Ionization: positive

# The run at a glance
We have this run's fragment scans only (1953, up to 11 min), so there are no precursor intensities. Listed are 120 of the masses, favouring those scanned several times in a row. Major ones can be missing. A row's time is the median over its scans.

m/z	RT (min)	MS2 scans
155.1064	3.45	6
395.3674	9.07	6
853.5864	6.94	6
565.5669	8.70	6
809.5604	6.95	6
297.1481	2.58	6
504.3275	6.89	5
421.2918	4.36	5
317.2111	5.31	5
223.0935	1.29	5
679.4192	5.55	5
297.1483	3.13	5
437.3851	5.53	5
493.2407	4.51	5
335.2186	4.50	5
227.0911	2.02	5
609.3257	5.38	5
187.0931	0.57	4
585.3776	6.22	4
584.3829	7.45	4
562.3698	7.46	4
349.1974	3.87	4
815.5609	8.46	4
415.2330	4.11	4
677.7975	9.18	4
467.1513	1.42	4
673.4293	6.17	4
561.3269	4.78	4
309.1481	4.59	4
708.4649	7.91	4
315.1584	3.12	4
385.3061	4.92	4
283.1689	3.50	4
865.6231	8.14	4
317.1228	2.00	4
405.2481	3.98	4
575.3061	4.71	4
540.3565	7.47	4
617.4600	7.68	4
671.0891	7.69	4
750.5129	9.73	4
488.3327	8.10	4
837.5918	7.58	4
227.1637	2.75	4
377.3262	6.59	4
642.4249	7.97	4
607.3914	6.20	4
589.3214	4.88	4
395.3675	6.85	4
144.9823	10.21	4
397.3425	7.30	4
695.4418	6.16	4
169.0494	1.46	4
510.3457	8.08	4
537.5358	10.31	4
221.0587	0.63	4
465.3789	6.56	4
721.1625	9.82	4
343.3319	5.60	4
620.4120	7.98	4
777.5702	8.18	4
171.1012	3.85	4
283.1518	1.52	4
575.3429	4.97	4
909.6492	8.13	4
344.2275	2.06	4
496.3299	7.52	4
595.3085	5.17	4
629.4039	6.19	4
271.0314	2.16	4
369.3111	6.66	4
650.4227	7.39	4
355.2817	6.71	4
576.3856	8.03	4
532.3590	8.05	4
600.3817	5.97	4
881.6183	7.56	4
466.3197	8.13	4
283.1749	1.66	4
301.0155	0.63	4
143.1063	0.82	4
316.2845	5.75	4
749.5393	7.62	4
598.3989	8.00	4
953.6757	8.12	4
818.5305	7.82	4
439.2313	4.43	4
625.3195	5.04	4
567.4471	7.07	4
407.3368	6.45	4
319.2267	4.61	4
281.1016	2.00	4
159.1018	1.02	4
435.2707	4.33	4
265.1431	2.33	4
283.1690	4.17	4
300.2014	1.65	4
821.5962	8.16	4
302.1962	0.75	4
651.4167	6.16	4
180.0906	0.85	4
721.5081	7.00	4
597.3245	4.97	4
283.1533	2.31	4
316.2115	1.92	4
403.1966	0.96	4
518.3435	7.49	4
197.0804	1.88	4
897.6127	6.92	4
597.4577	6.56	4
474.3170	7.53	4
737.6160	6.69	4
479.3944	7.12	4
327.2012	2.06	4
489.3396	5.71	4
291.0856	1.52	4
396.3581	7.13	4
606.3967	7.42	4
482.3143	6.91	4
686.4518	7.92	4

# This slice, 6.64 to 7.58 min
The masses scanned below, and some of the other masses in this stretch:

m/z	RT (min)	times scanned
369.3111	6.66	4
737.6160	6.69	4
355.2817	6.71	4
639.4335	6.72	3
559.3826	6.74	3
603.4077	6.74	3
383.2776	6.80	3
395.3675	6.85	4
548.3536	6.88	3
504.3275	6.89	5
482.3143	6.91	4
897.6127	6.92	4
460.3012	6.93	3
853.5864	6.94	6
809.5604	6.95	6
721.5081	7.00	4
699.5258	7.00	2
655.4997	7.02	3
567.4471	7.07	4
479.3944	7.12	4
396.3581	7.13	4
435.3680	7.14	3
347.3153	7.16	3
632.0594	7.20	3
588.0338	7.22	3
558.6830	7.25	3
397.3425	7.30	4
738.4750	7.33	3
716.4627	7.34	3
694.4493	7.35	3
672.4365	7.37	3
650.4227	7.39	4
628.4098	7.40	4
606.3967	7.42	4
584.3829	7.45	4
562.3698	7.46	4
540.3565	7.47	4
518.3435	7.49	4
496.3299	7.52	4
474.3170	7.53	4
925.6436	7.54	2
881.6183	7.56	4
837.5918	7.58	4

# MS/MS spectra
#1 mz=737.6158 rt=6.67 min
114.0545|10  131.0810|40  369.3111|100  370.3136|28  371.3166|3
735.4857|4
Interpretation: Ion formula probably C42H81N4O6+.
Peaks: m/z 369.3111 C21H41N2O3+; m/z 131.0810 C5H11N2O2+; m/z 114.0545 C5H8NO2+

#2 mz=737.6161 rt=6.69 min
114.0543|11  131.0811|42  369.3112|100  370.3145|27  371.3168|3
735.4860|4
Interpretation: Ion formula probably C42H81N4O6+.
Peaks: m/z 369.3112 C21H41N2O3+; m/z 131.0811 C5H11N2O2+; m/z 114.0543 C5H8NO2+

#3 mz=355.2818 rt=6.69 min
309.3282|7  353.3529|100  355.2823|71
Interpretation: Composition C19H40NaO4+; not identified further. This ion alone may not settle the call. Much of the strong signal is not assigned to this ion.

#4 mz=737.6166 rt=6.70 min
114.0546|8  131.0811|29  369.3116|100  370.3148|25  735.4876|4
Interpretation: Ion formula probably C42H81N4O6+.
Peaks: m/z 369.3116 C24H39N3+•; m/z 131.0811 C5H11N2O2+; m/z 114.0546 C5H8NO2+

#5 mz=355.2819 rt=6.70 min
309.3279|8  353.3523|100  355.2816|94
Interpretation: Composition C19H40NaO4+; not identified further. This ion alone may not settle the call.

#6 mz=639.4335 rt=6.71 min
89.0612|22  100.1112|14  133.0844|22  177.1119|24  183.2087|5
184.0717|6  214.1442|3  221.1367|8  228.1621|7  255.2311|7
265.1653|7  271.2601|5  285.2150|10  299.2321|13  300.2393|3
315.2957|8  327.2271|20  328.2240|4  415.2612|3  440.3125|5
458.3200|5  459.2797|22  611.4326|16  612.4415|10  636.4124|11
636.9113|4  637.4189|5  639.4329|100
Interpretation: C33H59N4O8+; most likely C33H58N4O8 as [M+H]+. No structure assigned. Likely class: Peptidomimetics. This scan alone may not settle the call.
Structure candidates for C33H58N4O8 [M+H]+, most likely first: 0.18 Sporidesmolide-I, CC(C)CC1N=C(O)C(C(C)C)N=C(O)C(C(C)C)OC(=O)C(CC(C)C)N(C)C(=O)C(C(C)C)N=C(O)C(C(C)C)OC1=O; 0.10 CC(C)CC1NC(=O)C(C(C)C)NC(=O)CC(C)COC(=O)C(CC(C)C)N(C)C(=O)C(C(C)C)NC(=O)C(C(C)C)OC1=O; 0.72 not listed
Peaks: m/z 639.4329 precursor; m/z 459.2797 C21H39N4O7+; m/z 458.3200 C23H44N3O6+; m/z 440.3125 C25H44O6+•; m/z 327.2271 C17H31N2O4+; m/z 299.2321 C16H31N2O3+; m/z 265.1653 C13H21N4O2+; m/z 255.2311 C16H31O2+; m/z 228.1621 C15H20N2+•; m/z 184.0717 C7H10N3O3+; m/z 100.1112 C6H14N+

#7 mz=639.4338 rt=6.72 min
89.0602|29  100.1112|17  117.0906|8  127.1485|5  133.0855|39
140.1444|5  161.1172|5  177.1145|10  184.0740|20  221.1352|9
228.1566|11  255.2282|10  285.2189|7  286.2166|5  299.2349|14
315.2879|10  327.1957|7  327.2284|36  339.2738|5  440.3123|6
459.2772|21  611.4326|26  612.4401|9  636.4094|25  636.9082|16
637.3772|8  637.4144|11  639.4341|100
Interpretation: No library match. No formula scored well. By mass alone: 161.1172 C8H17O3+, 133.0855 C6H13O3+, 117.0906 C6H13O2+, 100.1112 C6H14N+.

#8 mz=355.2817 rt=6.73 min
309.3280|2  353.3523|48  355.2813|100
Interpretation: Composition C19H40NaO4+; not identified further. This ion alone may not settle the call.

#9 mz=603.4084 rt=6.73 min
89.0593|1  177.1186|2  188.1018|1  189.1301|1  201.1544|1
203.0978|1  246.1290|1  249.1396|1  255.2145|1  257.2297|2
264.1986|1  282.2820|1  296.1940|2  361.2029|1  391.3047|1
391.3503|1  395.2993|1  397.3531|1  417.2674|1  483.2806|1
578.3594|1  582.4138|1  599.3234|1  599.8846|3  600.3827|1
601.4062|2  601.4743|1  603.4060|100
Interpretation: Ion formula probably C30H60NaO10+. This ion alone may not settle the call.

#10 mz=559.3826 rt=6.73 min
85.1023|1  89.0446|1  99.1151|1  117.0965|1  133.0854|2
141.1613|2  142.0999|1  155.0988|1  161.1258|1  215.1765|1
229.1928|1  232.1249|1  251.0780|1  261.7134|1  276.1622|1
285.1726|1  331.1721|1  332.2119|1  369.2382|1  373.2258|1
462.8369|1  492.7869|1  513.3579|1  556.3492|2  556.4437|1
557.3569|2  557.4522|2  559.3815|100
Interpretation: Ion formula probably C28H56NaO9+. This scan alone may not settle the call.

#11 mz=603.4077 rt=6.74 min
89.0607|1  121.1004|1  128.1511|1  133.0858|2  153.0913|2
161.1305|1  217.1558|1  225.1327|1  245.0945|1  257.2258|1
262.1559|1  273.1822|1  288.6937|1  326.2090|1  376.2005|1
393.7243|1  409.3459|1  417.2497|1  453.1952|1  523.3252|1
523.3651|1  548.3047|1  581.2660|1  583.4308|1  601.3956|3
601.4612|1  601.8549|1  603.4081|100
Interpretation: Composition C30H60NaO10+; not identified further. This ion alone may not settle the call.

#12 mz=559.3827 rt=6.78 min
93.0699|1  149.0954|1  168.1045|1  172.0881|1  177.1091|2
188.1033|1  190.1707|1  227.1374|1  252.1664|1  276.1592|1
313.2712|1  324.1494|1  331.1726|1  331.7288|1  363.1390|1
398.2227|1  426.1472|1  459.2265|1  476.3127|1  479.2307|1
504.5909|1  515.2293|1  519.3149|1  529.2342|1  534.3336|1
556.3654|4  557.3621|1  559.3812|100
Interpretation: Ion formula probably C28H56NaO9+. This scan alone may not settle the call.

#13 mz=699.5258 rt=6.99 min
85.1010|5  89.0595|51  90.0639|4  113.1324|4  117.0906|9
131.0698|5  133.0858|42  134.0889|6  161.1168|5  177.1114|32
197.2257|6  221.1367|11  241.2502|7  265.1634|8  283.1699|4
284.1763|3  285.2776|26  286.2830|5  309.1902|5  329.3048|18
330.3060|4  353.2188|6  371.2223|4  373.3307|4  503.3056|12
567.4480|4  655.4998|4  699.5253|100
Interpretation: C36H75O12+; most likely C36H74O12 as [M+H]+. No structure assigned. Likely class: Organooxygen compounds.
Structure candidates for C36H74O12 [M+H]+, most likely first: 0.47 CCCCCCCCCCCCCCOCCOCCOCCOCCOCCOCCOCCOCCOCCOCCOCCO; 0.53 not listed
Peaks: m/z 699.5253 precursor; m/z 655.4998 C34H71O11+ loss of C2H4O; m/z 503.3056 C22H47O12+; m/z 373.3307 C22H45O4+; m/z 329.3048 C20H41O3+; m/z 309.1902 C14H29O7+; m/z 285.2776 C18H37O2+; m/z 265.1634 C12H25O6+; m/z 221.1367 C10H21O5+; m/z 197.2257 C14H29+; m/z 177.1114 C8H17O4+; m/z 161.1168 C8H17O3+; m/z 133.0858 C6H13O3+; m/z 131.0698 C6H11O3+; m/z 117.0906 C6H13O2+; m/z 113.1324 C8H17+; m/z 89.0595 C4H9O2+; m/z 85.1010 C6H13+

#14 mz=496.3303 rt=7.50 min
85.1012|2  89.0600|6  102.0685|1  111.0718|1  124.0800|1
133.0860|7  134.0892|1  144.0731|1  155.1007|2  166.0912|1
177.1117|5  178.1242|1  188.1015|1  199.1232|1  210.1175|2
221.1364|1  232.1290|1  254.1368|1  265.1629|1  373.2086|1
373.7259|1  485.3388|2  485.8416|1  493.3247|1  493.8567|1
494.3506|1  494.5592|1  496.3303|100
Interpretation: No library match. No formula scored well. By mass alone: 133.0860 C6H13O3+, 89.0600 C4H9O2+, 85.1012 C6H13+.

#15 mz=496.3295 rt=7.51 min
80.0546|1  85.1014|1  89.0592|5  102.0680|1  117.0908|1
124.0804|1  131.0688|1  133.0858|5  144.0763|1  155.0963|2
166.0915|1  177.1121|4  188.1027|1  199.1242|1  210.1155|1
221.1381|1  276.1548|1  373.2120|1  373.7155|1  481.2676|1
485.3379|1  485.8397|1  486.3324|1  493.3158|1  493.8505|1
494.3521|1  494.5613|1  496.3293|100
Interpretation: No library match. No formula scored well. By mass alone: 144.0763 C5H10N3O2+, 133.0858 C6H13O3+, 117.0908 C6H13O2+, 89.0592 C4H9O2+, 85.1014 C6H13+.

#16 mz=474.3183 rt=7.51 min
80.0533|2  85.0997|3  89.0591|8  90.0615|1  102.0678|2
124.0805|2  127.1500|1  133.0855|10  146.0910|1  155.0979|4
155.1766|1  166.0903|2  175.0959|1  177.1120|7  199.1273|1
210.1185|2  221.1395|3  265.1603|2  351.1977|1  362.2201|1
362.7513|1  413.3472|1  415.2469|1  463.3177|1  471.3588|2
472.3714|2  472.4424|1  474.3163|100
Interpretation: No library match. No formula scored well. By mass alone: 133.0855 C6H13O3+, 89.0591 C4H9O2+.

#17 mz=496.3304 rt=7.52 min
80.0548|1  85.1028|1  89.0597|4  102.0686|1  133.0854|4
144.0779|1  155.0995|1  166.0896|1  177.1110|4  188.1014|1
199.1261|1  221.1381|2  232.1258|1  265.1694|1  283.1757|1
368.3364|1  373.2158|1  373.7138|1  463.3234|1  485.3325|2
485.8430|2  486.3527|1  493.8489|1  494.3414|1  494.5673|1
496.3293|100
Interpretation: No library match. No formula scored well. By mass alone: 133.0854 C6H13O3+, 89.0597 C4H9O2+.

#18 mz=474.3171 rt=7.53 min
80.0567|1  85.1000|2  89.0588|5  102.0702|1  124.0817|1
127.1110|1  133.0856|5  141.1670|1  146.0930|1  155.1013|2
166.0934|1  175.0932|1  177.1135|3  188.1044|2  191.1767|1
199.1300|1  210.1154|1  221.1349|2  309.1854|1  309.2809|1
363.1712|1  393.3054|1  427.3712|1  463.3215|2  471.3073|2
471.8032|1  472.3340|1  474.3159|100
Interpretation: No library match. No formula scored well. By mass alone: 133.0856 C6H13O3+, 89.0588 C4H9O2+.

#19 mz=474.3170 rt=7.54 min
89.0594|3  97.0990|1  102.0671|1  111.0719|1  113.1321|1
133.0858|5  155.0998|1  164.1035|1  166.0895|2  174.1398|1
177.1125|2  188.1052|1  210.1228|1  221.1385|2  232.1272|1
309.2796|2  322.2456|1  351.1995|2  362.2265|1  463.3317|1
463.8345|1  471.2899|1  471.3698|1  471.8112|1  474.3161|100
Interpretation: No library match. No formula scored well. By mass alone: 133.0858 C6H13O3+, 113.1321 C8H17+, 89.0594 C4H9O2+.

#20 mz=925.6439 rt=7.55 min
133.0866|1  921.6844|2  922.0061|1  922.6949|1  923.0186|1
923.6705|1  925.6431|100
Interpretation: Ion formula probably C46H94NaO16+. This ion alone may not settle the call.

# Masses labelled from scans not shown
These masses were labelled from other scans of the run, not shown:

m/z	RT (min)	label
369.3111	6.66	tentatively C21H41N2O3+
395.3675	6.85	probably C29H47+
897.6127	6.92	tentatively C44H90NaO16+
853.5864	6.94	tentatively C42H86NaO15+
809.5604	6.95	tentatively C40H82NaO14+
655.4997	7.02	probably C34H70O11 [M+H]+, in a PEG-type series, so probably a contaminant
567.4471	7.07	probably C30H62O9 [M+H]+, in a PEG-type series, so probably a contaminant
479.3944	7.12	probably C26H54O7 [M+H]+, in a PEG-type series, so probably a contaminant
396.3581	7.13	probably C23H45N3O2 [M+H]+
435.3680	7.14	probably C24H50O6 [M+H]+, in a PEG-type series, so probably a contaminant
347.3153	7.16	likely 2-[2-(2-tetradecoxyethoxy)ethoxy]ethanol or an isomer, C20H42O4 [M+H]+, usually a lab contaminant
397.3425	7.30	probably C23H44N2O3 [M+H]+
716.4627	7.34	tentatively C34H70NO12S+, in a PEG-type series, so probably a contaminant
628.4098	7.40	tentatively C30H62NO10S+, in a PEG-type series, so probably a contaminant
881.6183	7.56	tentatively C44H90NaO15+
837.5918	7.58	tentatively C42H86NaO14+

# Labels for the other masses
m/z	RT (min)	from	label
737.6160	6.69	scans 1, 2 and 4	tentatively C42H81N4O6+
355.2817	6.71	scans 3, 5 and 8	probably C19H40NaO4+ (the spectrum may be mixed)
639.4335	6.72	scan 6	probably C33H58N4O8 [M+H]+
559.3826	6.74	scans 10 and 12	tentatively C28H56NaO9+
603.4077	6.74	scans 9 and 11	tentatively C30H60NaO10+
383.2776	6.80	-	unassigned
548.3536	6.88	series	likely an ethoxylated polymer, in a series with steps of C2H4O
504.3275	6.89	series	likely an ethoxylated polymer, in a series with steps of C2H4O
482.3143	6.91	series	likely an ethoxylated polymer, in a series with steps of C2H4O
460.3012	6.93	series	likely an ethoxylated polymer, in a series with steps of C2H4O
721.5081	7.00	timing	probably [M+Na]+ of the molecule that gives 699.5258 (C36H74O12), in a PEG-type series, so probably a contaminant
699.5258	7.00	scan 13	probably C36H74O12 [M+H]+, in a PEG-type series, so probably a contaminant
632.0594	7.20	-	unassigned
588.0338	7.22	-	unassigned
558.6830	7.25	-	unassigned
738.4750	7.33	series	likely an ethoxylated polymer, in a series with steps of C2H4O
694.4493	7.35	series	likely an ethoxylated polymer, in a series with steps of C2H4O
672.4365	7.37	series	likely an ethoxylated polymer, in a series with steps of C2H4O
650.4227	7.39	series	likely an ethoxylated polymer, in a series with steps of C2H4O
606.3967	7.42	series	likely an ethoxylated polymer, in a series with steps of C2H4O
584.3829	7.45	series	likely an ethoxylated polymer, in a series with steps of C2H4O
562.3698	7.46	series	likely an ethoxylated polymer, in a series with steps of C2H4O
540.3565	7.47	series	likely an ethoxylated polymer, in a series with steps of C2H4O
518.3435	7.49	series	likely an ethoxylated polymer, in a series with steps of C2H4O
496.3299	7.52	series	likely an ethoxylated polymer, in a series with steps of C2H4O
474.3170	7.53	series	likely an ethoxylated polymer, in a series with steps of C2H4O
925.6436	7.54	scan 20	tentatively C46H94NaO16+

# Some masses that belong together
- At 7.00 min, 2 masses probably come from one molecule, C36H74O12, in a PEG-type series, so probably a contaminant: 699.5258 [M+H]+ and 721.5081 [M+Na]+.